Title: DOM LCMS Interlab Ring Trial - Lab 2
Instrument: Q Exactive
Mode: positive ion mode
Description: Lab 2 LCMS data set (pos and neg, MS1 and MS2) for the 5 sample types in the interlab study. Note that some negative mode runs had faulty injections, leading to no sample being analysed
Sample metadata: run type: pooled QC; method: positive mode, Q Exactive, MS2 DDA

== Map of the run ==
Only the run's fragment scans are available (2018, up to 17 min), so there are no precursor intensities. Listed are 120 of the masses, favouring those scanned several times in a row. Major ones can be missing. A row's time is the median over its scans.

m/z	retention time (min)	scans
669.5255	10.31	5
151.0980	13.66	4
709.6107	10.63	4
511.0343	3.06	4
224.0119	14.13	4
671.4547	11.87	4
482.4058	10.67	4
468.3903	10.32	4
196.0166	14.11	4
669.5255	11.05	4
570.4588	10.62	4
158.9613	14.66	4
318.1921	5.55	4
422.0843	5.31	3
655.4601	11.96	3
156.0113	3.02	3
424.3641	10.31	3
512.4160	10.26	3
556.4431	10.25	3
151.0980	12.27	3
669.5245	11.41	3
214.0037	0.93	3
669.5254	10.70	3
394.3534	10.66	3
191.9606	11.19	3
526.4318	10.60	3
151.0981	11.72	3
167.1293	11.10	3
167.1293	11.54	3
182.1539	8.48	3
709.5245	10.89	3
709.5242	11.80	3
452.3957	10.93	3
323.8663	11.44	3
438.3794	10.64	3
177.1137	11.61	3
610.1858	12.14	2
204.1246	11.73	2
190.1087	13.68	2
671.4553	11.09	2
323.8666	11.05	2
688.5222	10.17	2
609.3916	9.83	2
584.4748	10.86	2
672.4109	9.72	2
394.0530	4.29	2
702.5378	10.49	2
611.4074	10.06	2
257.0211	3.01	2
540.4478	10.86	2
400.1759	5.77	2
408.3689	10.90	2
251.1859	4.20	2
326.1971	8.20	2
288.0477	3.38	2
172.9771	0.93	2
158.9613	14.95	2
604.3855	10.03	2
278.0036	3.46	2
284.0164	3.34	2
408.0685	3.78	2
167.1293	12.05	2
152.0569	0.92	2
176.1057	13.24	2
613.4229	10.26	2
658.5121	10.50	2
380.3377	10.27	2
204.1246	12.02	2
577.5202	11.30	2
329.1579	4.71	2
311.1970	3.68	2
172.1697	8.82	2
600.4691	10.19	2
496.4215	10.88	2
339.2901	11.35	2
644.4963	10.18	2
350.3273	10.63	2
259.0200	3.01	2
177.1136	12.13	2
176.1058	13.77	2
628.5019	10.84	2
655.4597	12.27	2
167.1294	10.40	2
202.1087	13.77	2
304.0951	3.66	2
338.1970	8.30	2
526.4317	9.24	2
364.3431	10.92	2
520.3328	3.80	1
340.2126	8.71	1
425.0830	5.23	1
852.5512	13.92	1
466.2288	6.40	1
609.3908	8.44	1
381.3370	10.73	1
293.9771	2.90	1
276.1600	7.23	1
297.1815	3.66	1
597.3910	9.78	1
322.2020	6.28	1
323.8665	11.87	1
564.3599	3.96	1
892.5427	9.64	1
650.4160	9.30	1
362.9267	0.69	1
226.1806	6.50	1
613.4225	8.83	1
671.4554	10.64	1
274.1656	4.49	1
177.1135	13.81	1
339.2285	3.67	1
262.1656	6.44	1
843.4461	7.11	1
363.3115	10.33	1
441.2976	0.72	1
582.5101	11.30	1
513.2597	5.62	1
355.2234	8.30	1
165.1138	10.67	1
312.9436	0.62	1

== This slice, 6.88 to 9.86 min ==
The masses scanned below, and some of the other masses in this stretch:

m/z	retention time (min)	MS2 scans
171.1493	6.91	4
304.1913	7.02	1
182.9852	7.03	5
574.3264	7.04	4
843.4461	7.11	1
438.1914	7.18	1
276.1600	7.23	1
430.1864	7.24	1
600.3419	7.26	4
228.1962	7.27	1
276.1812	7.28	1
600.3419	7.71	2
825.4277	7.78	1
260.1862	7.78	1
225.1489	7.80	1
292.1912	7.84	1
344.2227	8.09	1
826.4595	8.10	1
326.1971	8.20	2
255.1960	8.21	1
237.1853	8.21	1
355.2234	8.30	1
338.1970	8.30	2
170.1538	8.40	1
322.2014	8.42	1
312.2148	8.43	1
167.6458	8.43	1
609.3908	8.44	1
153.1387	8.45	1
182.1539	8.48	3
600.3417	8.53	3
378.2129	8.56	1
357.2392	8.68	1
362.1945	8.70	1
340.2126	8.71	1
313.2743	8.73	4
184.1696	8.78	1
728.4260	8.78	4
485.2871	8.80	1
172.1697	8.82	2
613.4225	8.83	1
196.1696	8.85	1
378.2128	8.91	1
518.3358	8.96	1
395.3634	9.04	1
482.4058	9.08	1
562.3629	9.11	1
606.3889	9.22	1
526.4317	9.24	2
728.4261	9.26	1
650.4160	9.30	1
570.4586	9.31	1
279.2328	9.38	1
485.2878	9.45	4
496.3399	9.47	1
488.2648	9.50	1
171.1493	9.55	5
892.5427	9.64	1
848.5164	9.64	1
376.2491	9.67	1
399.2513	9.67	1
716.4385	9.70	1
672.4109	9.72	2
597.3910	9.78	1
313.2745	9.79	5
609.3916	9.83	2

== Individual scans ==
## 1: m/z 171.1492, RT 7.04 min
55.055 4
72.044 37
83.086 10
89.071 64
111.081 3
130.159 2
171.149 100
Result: C9H19N2O+; most likely C9H18N2O as [M+H]+. No structure assigned. Estimated probability 0.90.
Candidates for C9H18N2O [M+H]+, with the chance of each: 3-Cyclohexyl-1,1-dimethylurea, CN(C)C(=O)NC1CCCCC1: 0.28; not listed: 0.72
Peaks: m/z 55.055 C4H7+; m/z 72.044 C3H6NO+ (C6H13N lost); m/z 83.086 C6H11+ (C3H8N2O lost); m/z 89.071 C3H9N2O+ (C6H10 lost); m/z 111.081 C7H11O+ (C2H8N2 lost); m/z 171.149 C9H19N2O+ (precursor)

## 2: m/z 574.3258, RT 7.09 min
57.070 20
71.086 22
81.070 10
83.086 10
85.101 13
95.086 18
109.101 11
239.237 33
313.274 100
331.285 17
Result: Tentatively the lipid SQMG 16:0 (C25H48O11S, [M+NH4]+). Estimated probability 0.68.
Peaks: m/z 57.070 C4H9+; m/z 71.086 C5H11+; m/z 81.070 C6H9+; m/z 83.086 C6H11+; m/z 85.101 C6H13+; m/z 95.086 C7H11+; m/z 109.101 C8H13+; m/z 239.237 C16H31O+; m/z 313.274 C19H37O3+; m/z 331.285 C19H39O4+

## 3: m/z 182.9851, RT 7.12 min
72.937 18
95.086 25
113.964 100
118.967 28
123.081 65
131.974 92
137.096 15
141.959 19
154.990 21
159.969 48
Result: Likely inorganic or metal-containing ion. Estimated probability 0.80.

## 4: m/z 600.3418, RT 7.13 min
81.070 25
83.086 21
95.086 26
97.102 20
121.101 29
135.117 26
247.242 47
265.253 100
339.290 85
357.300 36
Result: Tentatively the lipid SQMG 18:1 (C27H50O11S, [M+NH4]+). Estimated probability 0.57.
Peaks: m/z 81.070 C6H9+; m/z 83.086 C6H11+; m/z 95.086 C7H11+; m/z 97.102 C7H13+; m/z 121.101 C9H13+; m/z 135.117 C10H15+; m/z 247.242 C18H31+; m/z 265.253 C18H33O+; m/z 339.290 C21H39O3+; m/z 357.300 C21H41O4+

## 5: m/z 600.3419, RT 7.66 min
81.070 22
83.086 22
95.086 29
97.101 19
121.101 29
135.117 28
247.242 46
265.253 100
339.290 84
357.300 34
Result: Tentatively the lipid SQMG 18:1 (C27H50O11S, [M+NH4]+). Estimated probability 0.57.
Peaks: m/z 81.070 C6H9+; m/z 83.086 C6H11+; m/z 95.086 C7H11+; m/z 97.101 C7H13+; m/z 121.101 C9H13+; m/z 135.117 C10H15+; m/z 247.242 C18H31+; m/z 265.253 C18H33O+; m/z 339.290 C21H39O3+; m/z 357.300 C21H41O4+

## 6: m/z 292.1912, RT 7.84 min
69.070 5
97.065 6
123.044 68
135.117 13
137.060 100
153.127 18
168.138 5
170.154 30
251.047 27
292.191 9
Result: C17H26NO3+; most likely C17H25NO3 as [M+H]+. No structure assigned. Estimated probability 0.89. Likely class: Phenols.
Candidates for C17H25NO3 [M+H]+, with the chance of each: N-[(4-hydroxy-3-methoxyphenyl)methyl]non-6-enamide, CCC=CCCCCC(=O)NCc1ccc(O)c(OC)c1: 0.17; Norcapsaicin, COc1cc(CNC(=O)CCCC=CC(C)C)ccc1O: 0.06; N-[(3,4-dihydroxyphenyl)methyl]-8-methylnon-6-enamide, CC(C)C=CCCCCC(=O)NCc1ccc(O)c(O)c1: 0.04; not listed: 0.73
Peaks: m/z 69.070 C5H9+; m/z 97.065 C6H9O+; m/z 123.044 C7H7O2+; m/z 135.117 C10H15+; m/z 137.060 C8H9O2+; m/z 153.127 C10H17O+; m/z 168.138 C10H18NO+; m/z 170.154 C10H20NO+; m/z 292.191 C17H26NO3+ (precursor)

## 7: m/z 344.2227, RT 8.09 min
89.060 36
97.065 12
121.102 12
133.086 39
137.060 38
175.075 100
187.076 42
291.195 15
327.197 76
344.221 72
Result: Best ion formula, uncertain: C21H30NO3+. Estimated probability 0.86.
Peaks: m/z 97.065 C6H9O+; m/z 121.102 C9H13+; m/z 137.060 C8H9O2+; m/z 175.075 C11H11O2+; m/z 187.076 C12H11O2+; m/z 291.195 C18H27O3+ (C3H3N lost); m/z 327.197 C21H27O3+ (NH3 lost); m/z 344.221 C21H30NO3+ (precursor)

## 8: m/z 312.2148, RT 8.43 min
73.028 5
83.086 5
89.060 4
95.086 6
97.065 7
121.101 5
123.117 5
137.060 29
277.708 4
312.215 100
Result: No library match. Formula candidates: C15H31NNaO4+ 0.11. Small ions: 97.065 C6H9O+, 95.086 C7H11+, 89.060 C4H9O2+, 83.086 C6H11+, 73.028 C3H5O2+. Often a marker: 89.060 (polyethylene glycol unit); isomers are possible.

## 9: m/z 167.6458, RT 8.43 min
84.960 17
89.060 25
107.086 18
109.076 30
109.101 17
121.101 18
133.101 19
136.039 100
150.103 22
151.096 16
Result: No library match. Formula: undetermined.

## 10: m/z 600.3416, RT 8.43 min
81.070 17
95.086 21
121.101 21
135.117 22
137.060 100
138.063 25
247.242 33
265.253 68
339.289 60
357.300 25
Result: Tentatively the lipid SQMG 18:1 (C27H50O11S, [M+NH4]+). Estimated probability 0.56.
Peaks: m/z 81.070 C6H9+; m/z 95.086 C7H11+; m/z 121.101 C9H13+; m/z 135.117 C10H15+; m/z 137.060 C8H9O2+; m/z 247.242 C18H31+; m/z 265.253 C18H33O+; m/z 339.289 C21H39O3+; m/z 357.300 C21H41O4+

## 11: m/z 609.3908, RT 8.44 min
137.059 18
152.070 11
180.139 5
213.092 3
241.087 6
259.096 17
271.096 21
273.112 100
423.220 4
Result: Tentatively COc1cc(CNC(=O)CCCCC=CC(C)C)cc(-c2cc(CNC(=O)CCCCC=CC(C)C)cc(OC)c2O)c1O or a related isomer (C36H52N2O6, [M+H]+). Estimated probability 0.52.
Candidates for C36H52N2O6 [M+H]+, with the chance of each: COc1cc(CNC(=O)CCCCC=CC(C)C)cc(-c2cc(CNC(=O)CCCCC=CC(C)C)cc(OC)c2O)c1O: 0.32; COc1c(O)ccc(CNC(=O)CCCCC=CC(C)C)c1-c1c(CNC(=O)CCCCC=CC(C)C)ccc(O)c1OC: 0.06; COc1cc(CNC(=O)CCCCC=CC(C)C)cc(-c2c(CNC(=O)CCCCC=CC(C)C)ccc(O)c2OC)c1O: 0.06; COc1cc(CNC(=O)CCCCC=CC(C)C)ccc1Oc1cc(CNC(=O)CCCCC=CC(C)C)cc(OC)c1O: 0.05; not listed: 0.51
Peaks: m/z 137.059 C8H9O2+; m/z 152.070 C8H10NO2+; m/z 180.139 C11H18NO+; m/z 241.087 C15H13O3+; m/z 259.096 C15H15O4+; m/z 271.096 C16H15O4+; m/z 273.112 C16H17O4+

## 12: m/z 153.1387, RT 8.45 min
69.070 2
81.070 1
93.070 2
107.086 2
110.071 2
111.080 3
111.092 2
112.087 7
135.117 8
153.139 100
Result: Best ion formula, uncertain: C9H17N2+.

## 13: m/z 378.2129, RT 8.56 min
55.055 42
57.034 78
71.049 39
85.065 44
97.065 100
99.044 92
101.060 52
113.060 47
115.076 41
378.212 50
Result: Ion formula C17H32NO8+; adduct and structure open. Estimated probability 0.91.
Candidates for C17H28O8 [M+NH4]+, with the chance of each: C(OCC(COCC1CO1)(COCC1CO1)COCC1CO1)C1CO1: 0.21; not listed: 0.79
Peaks: m/z 55.055 C4H7+; m/z 57.034 C3H5O+; m/z 71.049 C4H7O+; m/z 85.065 C5H9O+; m/z 97.065 C6H9O+; m/z 99.044 C5H7O2+; m/z 101.060 C5H9O2+; m/z 113.060 C6H9O2+; m/z 115.076 C6H11O2+; m/z 378.212 C17H32NO8+ (precursor)

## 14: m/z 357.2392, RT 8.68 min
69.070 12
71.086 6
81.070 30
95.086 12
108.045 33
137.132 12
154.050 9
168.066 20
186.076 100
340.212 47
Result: C18H33N2O5+; most likely C18H29NO5 as [M+NH4]+. No structure assigned. Estimated probability 0.80.
Peaks: m/z 69.070 C5H9+; m/z 71.086 C5H11+; m/z 81.070 C6H9+; m/z 95.086 C7H11+; m/z 108.045 C6H6NO+; m/z 137.132 C10H17+; m/z 154.050 C7H8NO3+; m/z 168.066 C8H10NO3+; m/z 186.076 C8H12NO4+; m/z 340.212 C18H30NO5+ (NH3 lost)

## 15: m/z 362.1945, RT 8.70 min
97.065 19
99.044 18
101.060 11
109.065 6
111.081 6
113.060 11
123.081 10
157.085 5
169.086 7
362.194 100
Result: Comes out with scan 14, and together they fit one molecule, C18H29NO5, as [M+NH4]+ there and [M+Na]+ here. That would make the ion C18H29NNaO5+.
Peaks: m/z 97.065 C6H9O+; m/z 99.044 C5H7O2+; m/z 101.060 C5H9O2+; m/z 109.065 C7H9O+; m/z 111.081 C7H11O+; m/z 113.060 C6H9O2+; m/z 123.081 C8H11O+; m/z 157.085 C8H13O3+; m/z 169.086 C9H13O3+; m/z 362.194 C18H29NNaO5+ (precursor)

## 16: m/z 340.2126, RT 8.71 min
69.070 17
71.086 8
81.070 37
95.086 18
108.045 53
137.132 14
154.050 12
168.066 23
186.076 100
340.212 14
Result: Appears at about the same time as scan 14, and together they fit one molecule, C18H29NO5, as [M+NH4]+ there and [M+H]+ here. The ion is then C18H30NO5+.
Peaks: m/z 69.070 C5H9+; m/z 71.086 C5H11+; m/z 81.070 C6H9+; m/z 95.086 C7H11+; m/z 108.045 C6H6NO+; m/z 137.132 C10H17+; m/z 154.050 C7H8NO3+; m/z 168.066 C8H10NO3+; m/z 186.076 C8H12NO4+; m/z 340.212 C18H30NO5+ (precursor)

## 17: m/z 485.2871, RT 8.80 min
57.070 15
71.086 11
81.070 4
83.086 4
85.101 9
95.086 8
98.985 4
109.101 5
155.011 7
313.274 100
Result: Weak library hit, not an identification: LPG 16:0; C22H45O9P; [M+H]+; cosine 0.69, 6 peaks. Formula candidates: C22H46O9P+ 0.37; C27H42NaO6+ 0.12. Small ions: 95.086 C7H11+, 85.101 C6H13+, 71.086 C5H11+, 57.070 C4H9+.

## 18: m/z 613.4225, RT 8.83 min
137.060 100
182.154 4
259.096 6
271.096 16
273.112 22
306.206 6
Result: Best ion formula, uncertain: C36H57N2O6+. Estimated probability 0.70.
Peaks: m/z 137.060 C8H9O2+; m/z 182.154 C11H20NO+; m/z 259.096 C15H15O4+; m/z 271.096 C16H15O4+; m/z 273.112 C16H17O4+; m/z 306.206 C18H28NO3+

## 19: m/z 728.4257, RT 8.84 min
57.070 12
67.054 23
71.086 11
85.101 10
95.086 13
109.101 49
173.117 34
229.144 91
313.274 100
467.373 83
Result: Tentatively the lipid SQDG 25:1;O (C34H62O13S, [M+NH4]+). Estimated probability 0.83.
Peaks: m/z 57.070 C4H9+; m/z 67.054 C5H7+; m/z 71.086 C5H11+; m/z 85.101 C6H13+; m/z 95.086 C7H11+; m/z 109.101 C8H13+; m/z 173.117 C9H17O3+; m/z 229.144 C12H21O4+; m/z 313.274 C19H37O3+

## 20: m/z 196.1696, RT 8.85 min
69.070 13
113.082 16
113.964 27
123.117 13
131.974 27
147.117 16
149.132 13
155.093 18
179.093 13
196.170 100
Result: Best ion formula, uncertain: C12H22NO+. This spectrum alone may not be enough to confirm it.

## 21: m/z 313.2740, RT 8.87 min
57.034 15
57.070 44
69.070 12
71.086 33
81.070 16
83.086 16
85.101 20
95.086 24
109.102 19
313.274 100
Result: Ion formula C19H37O3+; adduct and structure open. Estimated probability 1.00. Likely class: Glycerolipids. May be an in-source fragment.
Peaks: m/z 57.034 C3H5O+; m/z 57.070 C4H9+; m/z 69.070 C5H9+; m/z 71.086 C5H11+; m/z 81.070 C6H9+; m/z 83.086 C6H11+; m/z 85.101 C6H13+; m/z 95.086 C7H11+; m/z 109.102 C8H13+; m/z 313.274 C19H37O3+ (precursor)

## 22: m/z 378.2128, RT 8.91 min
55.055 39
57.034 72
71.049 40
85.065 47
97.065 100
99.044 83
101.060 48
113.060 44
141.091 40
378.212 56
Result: Ion formula C17H32NO8+; adduct and structure open. Estimated probability 0.91.
Candidates for C17H28O8 [M+NH4]+, with the chance of each: C(OCC(COCC1CO1)(COCC1CO1)COCC1CO1)C1CO1: 0.21; not listed: 0.79
Peaks: m/z 55.055 C4H7+; m/z 57.034 C3H5O+; m/z 71.049 C4H7O+; m/z 85.065 C5H9O+; m/z 97.065 C6H9O+; m/z 99.044 C5H7O2+; m/z 101.060 C5H9O2+; m/z 113.060 C6H9O2+; m/z 141.091 C8H13O2+; m/z 378.212 C17H32NO8+ (precursor)

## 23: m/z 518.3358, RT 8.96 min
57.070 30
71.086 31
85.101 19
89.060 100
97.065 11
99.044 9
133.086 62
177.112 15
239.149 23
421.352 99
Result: Tentatively CCCCCCCCCCCCCOCCOCCOCCOCCOCCOS(=O)(=O)O or a related isomer (C23H48O9S, [M+NH4]+). Estimated probability 0.67. Likely class: Organic sulfuric acids and derivatives.
Peaks: m/z 57.070 C4H9+; m/z 71.086 C5H11+; m/z 85.101 C6H13+; m/z 89.060 C4H9O2+; m/z 97.065 C6H9O+; m/z 99.044 C5H7O2+; m/z 133.086 C6H13O3+; m/z 177.112 C8H17O4+; m/z 239.149 C10H23O6+; m/z 421.352 C23H49O6+ (H3NO3S lost)

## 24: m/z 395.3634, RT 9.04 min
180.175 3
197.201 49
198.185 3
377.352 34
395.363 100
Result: Best ion formula, uncertain: C24H47N2O2+. Estimated probability 0.78.
Peaks: m/z 180.175 C12H22N+; m/z 197.201 C12H25N2+; m/z 198.185 C12H24NO+; m/z 377.352 C24H45N2O+ (H2O lost); m/z 395.363 C24H47N2O2+ (precursor)

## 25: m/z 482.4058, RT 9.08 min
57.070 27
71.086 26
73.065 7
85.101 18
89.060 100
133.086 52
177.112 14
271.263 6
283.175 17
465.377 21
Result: C25H56NO7+; most likely C25H52O7 as [M+NH4]+. No structure assigned. Estimated probability 0.98. Likely class: Organooxygen compounds.
Peaks: m/z 57.070 C4H9+; m/z 71.086 C5H11+; m/z 73.065 C4H9O+; m/z 85.101 C6H13+; m/z 283.175 C12H27O7+

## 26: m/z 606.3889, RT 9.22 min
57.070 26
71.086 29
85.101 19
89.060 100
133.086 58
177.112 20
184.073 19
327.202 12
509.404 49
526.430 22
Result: C27H60NO11S+; most likely C27H56O11S as [M+NH4]+. No structure assigned. Estimated probability 0.88. Likely class: Organic sulfuric acids and derivatives.
Candidates for C27H56O11S [M+NH4]+, with the chance of each: CCCCCCCCCCCCCOCCOCCOCCOCCOCCOCCOCCOS(=O)(=O)O: 0.47; not listed: 0.53
Peaks: m/z 57.070 C4H9+; m/z 71.086 C5H11+; m/z 85.101 C6H13+; m/z 89.060 C4H9O2+; m/z 133.086 C6H13O3+; m/z 177.112 C8H17O4+; m/z 327.202 C14H31O8+; m/z 509.404 C27H57O8+ (H3NO3S lost)

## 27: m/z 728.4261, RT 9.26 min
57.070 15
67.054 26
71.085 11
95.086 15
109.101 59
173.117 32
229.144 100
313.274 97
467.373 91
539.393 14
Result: Tentatively the lipid SQDG 25:1;O (C34H62O13S, [M+NH4]+). Estimated probability 0.82.
Peaks: m/z 57.070 C4H9+; m/z 67.054 C5H7+; m/z 71.085 C5H11+; m/z 95.086 C7H11+; m/z 109.101 C8H13+; m/z 173.117 C9H17O3+; m/z 229.144 C12H21O4+; m/z 313.274 C19H37O3+

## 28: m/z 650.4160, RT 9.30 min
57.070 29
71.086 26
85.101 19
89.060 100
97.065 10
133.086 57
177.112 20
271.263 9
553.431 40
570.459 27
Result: Tentatively CCCCCCCCCCCCCOCCOCCOCCOCCOCCOCCOCCOCCOS(=O)(=O)O or a related isomer (C29H60O12S, [M+NH4]+). Estimated probability 0.51.
Candidates for C29H60O12S [M+NH4]+, with the chance of each: CCCCCCCCCCCCCOCCOCCOCCOCCOCCOCCOCCOCCOS(=O)(=O)O: 0.40; not listed: 0.60
Peaks: m/z 57.070 C4H9+; m/z 71.086 C5H11+; m/z 85.101 C6H13+; m/z 89.060 C4H9O2+; m/z 97.065 C6H9O+; m/z 133.086 C6H13O3+; m/z 177.112 C8H17O4+; m/z 271.263 C17H35O2+; m/z 553.431 C29H61O9+ (H3NO3S lost)

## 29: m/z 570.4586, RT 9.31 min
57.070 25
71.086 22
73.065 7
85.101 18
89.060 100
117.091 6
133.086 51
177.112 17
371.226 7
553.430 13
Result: Ion formula C29H64NO9+; adduct and structure open. Estimated probability 1.00. Likely class: Organooxygen compounds.
Peaks: m/z 57.070 C4H9+; m/z 71.086 C5H11+; m/z 73.065 C4H9O+; m/z 85.101 C6H13+; m/z 89.060 C4H9O2+; m/z 117.091 C6H13O2+; m/z 133.086 C6H13O3+; m/z 177.112 C8H17O4+; m/z 553.430 C29H61O9+ (NH3 lost)

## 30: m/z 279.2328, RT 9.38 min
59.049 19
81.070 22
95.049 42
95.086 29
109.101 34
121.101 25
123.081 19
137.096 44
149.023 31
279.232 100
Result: Ion formula C18H31O2+; adduct and structure open. Estimated probability 0.98.
Peaks: m/z 59.049 C3H7O+; m/z 81.070 C6H9+; m/z 95.049 C6H7O+; m/z 95.086 C7H11+; m/z 109.101 C8H13+; m/z 121.101 C9H13+; m/z 123.081 C8H11O+; m/z 137.096 C9H13O+; m/z 279.232 C18H31O2+ (precursor)

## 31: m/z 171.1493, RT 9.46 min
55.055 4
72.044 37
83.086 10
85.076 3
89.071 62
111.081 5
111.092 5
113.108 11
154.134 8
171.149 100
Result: [M+H]+ of C9H18N2O; best candidate, uncertain: 3-Cyclohexyl-1,1-dimethylurea, CN(C)C(=O)NC1CCCCC1. Estimated probability 0.66.
Candidates for C9H18N2O [M+H]+, with the chance of each: 3-Cyclohexyl-1,1-dimethylurea, CN(C)C(=O)NC1CCCCC1: 0.66; not listed: 0.34
Peaks: m/z 55.055 C4H7+; m/z 72.044 C3H6NO+ (C6H13N lost); m/z 83.086 C6H11+ (C3H8N2O lost); m/z 85.076 C4H9N2+ (C5H10O lost); m/z 89.071 C3H9N2O+ (C6H10 lost); m/z 111.081 C7H11O+ (C2H8N2 lost); m/z 111.092 C6H11N2+ (C3H8O lost); m/z 113.108 C6H13N2+ (C3H6O lost); m/z 171.149 C9H19N2O+ (precursor)

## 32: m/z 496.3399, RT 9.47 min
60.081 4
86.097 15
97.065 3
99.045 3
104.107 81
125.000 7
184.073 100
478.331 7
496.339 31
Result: Level 3: LPC 16:0 | C24H50NO7P | [M+H]+.
Peaks: m/z 60.081 C3H10N+; m/z 86.097 C5H12N+; m/z 104.107 C5H14NO+; m/z 125.000 C2H6O4P+; m/z 184.073 C5H15NO4P+; m/z 478.331 C24H49NO6P+ (H2O lost); m/z 496.339 C24H51NO7P+ (precursor)

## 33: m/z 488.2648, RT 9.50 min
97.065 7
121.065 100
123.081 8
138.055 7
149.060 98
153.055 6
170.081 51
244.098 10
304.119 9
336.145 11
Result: Best ion formula, uncertain: C27H38NO7+. Estimated probability 0.59.
Peaks: m/z 97.065 C6H9O+; m/z 121.065 C8H9O+; m/z 123.081 C8H11O+; m/z 138.055 C7H8NO2+; m/z 149.060 C9H9O2+; m/z 153.055 C8H9O3+; m/z 170.081 C8H12NO3+; m/z 244.098 C14H14NO3+; m/z 304.119 C16H18NO5+; m/z 336.145 C17H22NO6+

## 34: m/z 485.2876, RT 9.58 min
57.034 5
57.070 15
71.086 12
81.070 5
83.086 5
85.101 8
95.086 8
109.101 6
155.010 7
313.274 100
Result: Tentatively the lipid LPG 16:0 (C22H45O9P, [M+H]+). Estimated probability 0.69.
Peaks: m/z 57.034 C3H5O+; m/z 57.070 C4H9+; m/z 71.086 C5H11+; m/z 81.070 C6H9+; m/z 83.086 C6H11+; m/z 85.101 C6H13+; m/z 95.086 C7H11+; m/z 109.101 C8H13+; m/z 155.010 C3H8O5P+; m/z 313.274 C19H37O3+

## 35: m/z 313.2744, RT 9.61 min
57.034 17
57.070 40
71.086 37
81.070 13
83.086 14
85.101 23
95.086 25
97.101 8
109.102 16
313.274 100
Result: Ion formula C19H37O3+; adduct and structure open. Estimated probability 1.00. Likely class: Glycerolipids.
Peaks: m/z 57.034 C3H5O+; m/z 57.070 C4H9+; m/z 71.086 C5H11+; m/z 81.070 C6H9+; m/z 83.086 C6H11+; m/z 85.101 C6H13+; m/z 95.086 C7H11+; m/z 97.101 C7H13+; m/z 109.102 C8H13+; m/z 313.274 C19H37O3+ (precursor)

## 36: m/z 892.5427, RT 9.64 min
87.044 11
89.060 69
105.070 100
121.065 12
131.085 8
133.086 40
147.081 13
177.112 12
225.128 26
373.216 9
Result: C48H78NO14+; most likely C48H74O14 as [M+NH4]+. No structure assigned. Estimated probability 0.93. Likely class: Benzene and substituted derivatives.
Peaks: m/z 87.044 C4H7O2+; m/z 105.070 C8H9+; m/z 121.065 C8H9O+; m/z 131.085 C10H11+; m/z 147.081 C10H11O+; m/z 225.128 C16H17O+; m/z 373.216 C26H29O2+

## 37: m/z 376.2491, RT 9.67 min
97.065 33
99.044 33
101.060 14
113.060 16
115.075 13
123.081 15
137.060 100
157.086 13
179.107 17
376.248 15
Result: Ion formula C22H34NO4+; adduct and structure open. Estimated probability 0.99.
Peaks: m/z 97.065 C6H9O+; m/z 99.044 C5H7O2+; m/z 101.060 C5H9O2+; m/z 113.060 C6H9O2+; m/z 115.075 C6H11O2+; m/z 123.081 C8H11O+; m/z 137.060 C8H9O2+; m/z 157.086 C8H13O3+; m/z 179.107 C11H15O2+; m/z 376.248 C22H34NO4+ (precursor)

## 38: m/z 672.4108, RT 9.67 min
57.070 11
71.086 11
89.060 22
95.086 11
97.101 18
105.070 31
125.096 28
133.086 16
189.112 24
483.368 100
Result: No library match. Formula candidates: C38H58NO9+ 0.45; C31H63NO12P+ 0.08. Small ions: 133.086 C6H13O3+, 125.096 C8H13O+, 105.070 C8H9+, 97.101 C7H13+, 95.086 C7H11+, 89.060 C4H9O2+, 71.086 C5H11+, 57.070 C4H9+. Often a marker: 133.086 (polyethylene glycol unit), 89.060 (polyethylene glycol unit); isomers are possible.

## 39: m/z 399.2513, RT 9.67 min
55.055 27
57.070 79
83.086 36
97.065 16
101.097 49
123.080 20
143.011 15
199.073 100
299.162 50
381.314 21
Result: [M+H]+ of C18H39O7P, probably Tri(butoxyethyl)phosphate, CCCCOCCOP(=O)(OCCOCCCC)OCCOCCCC. Estimated probability 0.80. Likely class: Organic phosphoric acids and derivatives.
Candidates for C18H39O7P [M+H]+, with the chance of each: Tri(butoxyethyl)phosphate, CCCCOCCOP(=O)(OCCOCCCC)OCCOCCCC: 0.80; tris[2-(2-methylpropoxy)ethyl] phosphate, CC(C)COCCOP(=O)(OCCOCC(C)C)OCCOCC(C)C: 0.04; not listed: 0.16
Peaks: m/z 55.055 C4H7+; m/z 57.070 C4H9+ (*CCCC); m/z 83.086 C6H11+; m/z 97.065 C6H9O+; m/z 101.097 C6H13O+ (*CCOCCCC); m/z 123.080 C8H11O+; m/z 143.011 C2H8O5P+; m/z 199.073 C6H16O5P+; m/z 299.162 C12H28O6P+ (*OP(=O)(OCCOCCCC)OCCOCCCC)

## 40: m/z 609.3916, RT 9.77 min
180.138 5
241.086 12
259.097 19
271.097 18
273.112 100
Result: Ion formula C36H53N2O6+; adduct and structure open. Estimated probability 0.93.
Peaks: m/z 180.138 C11H18NO+; m/z 241.086 C15H13O3+; m/z 259.097 C15H15O4+; m/z 271.097 C16H15O4+; m/z 273.112 C16H17O4+

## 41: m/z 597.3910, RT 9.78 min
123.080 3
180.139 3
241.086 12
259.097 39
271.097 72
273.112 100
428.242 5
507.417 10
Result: C35H53N2O6+; most likely C35H52N2O6 as [M+H]+. No structure assigned. Estimated probability 0.92.
Candidates for C35H52N2O6 [M+H]+, with the chance of each: COc1cc(CNC(=O)CCCCC=CC(C)C)cc(-c2cc(CNC(=O)CCCCCC(C)C)cc(OC)c2O)c1O (in silico): 0.23; not listed: 0.77
Peaks: m/z 241.086 C15H13O3+; m/z 259.097 C15H15O4+; m/z 271.097 C16H15O4+; m/z 273.112 C16H17O4+

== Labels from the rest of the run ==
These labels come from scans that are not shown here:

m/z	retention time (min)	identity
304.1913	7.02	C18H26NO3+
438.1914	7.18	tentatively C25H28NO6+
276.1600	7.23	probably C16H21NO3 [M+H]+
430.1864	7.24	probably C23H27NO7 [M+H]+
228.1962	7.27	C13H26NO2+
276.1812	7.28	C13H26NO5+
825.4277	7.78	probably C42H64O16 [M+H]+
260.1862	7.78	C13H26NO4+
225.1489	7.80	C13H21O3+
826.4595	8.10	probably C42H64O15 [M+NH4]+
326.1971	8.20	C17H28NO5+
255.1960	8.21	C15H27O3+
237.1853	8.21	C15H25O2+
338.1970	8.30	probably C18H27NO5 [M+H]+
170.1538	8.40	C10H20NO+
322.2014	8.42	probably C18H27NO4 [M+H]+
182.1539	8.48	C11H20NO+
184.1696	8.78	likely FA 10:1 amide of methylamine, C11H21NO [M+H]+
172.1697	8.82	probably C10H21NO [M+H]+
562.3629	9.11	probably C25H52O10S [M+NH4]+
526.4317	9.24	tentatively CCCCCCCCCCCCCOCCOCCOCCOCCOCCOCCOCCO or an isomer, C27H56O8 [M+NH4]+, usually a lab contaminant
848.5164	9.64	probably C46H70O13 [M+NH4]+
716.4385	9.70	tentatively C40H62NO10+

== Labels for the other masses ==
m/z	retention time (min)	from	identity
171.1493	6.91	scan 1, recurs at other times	probably C9H18N2O [M+H]+ (perhaps background, or a peak's tail)
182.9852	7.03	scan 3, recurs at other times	probably an inorganic or metal-containing ion (perhaps background, or a peak's tail)
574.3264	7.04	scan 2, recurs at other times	tentatively SQMG 16:0, C25H48O11S [M+NH4]+ (perhaps background, or a peak's tail)
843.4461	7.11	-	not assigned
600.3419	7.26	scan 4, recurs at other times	tentatively SQMG 18:1, C27H50O11S [M+NH4]+ (perhaps background, or a peak's tail)
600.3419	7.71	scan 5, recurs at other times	tentatively SQMG 18:1, C27H50O11S [M+NH4]+ (perhaps background, or a peak's tail)
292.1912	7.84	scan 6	probably C17H25NO3 [M+H]+
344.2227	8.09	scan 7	tentatively C21H30NO3+
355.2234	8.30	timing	probably [M+NH4]+ of the molecule that gives 338.1970 (C18H27NO5)
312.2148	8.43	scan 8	not assigned
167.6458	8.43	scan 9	not assigned
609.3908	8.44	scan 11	tentatively COc1cc(CNC(=O)CCCCC=CC(C)C)cc(-c2cc(CNC(=O)CCCCC=CC(C)C)cc(OC)c2O)c1O or an isomer, C36H52N2O6 [M+H]+
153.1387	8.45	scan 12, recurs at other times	tentatively C9H17N2+ (perhaps background, or a peak's tail)
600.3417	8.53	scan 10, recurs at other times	tentatively SQMG 18:1, C27H50O11S [M+NH4]+ (perhaps background, or a peak's tail)
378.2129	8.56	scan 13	C17H32NO8+
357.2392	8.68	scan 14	probably C18H29NO5 [M+NH4]+
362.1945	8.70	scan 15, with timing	probably [M+Na]+ of the molecule that gives 357.2392 (C18H29NO5)
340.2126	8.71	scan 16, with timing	probably [M+H]+ of the molecule that gives 357.2392 (C18H29NO5)
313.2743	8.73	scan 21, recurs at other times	C19H37O3+ (perhaps background, or a peak's tail)
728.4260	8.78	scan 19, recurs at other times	tentatively SQDG 25:1;O, C34H62O13S [M+NH4]+ (perhaps background, or a peak's tail)
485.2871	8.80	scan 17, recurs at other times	not assigned (perhaps background, or a peak's tail)
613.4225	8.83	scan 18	tentatively C36H57N2O6+
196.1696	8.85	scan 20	tentatively C12H22NO+
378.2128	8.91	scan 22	C17H32NO8+
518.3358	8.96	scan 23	tentatively CCCCCCCCCCCCCOCCOCCOCCOCCOCCOS(=O)(=O)O or an isomer, C23H48O9S [M+NH4]+, usually a lab contaminant
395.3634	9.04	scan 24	tentatively C24H47N2O2+
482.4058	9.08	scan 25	probably C25H52O7 [M+NH4]+
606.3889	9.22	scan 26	probably C27H56O11S [M+NH4]+
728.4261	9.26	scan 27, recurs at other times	tentatively SQDG 25:1;O, C34H62O13S [M+NH4]+ (perhaps background, or a peak's tail)
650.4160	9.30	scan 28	tentatively CCCCCCCCCCCCCOCCOCCOCCOCCOCCOCCOCCOCCOS(=O)(=O)O or an isomer, C29H60O12S [M+NH4]+, usually a lab contaminant
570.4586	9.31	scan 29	C29H64NO9+
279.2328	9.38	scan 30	C18H31O2+
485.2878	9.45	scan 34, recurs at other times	tentatively LPG 16:0, C22H45O9P [M+H]+ (perhaps background, or a peak's tail)
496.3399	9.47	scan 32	LPC 16:0, C24H50NO7P [M+H]+
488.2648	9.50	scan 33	tentatively C27H38NO7+
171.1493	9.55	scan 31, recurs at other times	tentatively 3-Cyclohexyl-1,1-dimethylurea, C9H18N2O [M+H]+ (perhaps background, or a peak's tail)
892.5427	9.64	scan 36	probably C48H74O14 [M+NH4]+
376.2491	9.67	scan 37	C22H34NO4+
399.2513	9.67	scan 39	likely Tri(butoxyethyl)phosphate, C18H39O7P [M+H]+, usually a lab contaminant
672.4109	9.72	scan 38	not assigned
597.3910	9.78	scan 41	probably C35H52N2O6 [M+H]+
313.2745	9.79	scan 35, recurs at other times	C19H37O3+ (perhaps background, or a peak's tail)
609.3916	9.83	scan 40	C36H53N2O6+

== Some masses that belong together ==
- At 8.30 min, 2 masses probably come from one molecule, C18H27NO5: 338.1970 [M+H]+ and 355.2234 [M+NH4]+.
- At 8.68 min, 3 masses probably come from one molecule, C18H29NO5: 357.2392 [M+NH4]+, 340.2126 [M+H]+ and 362.1945 [M+Na]+.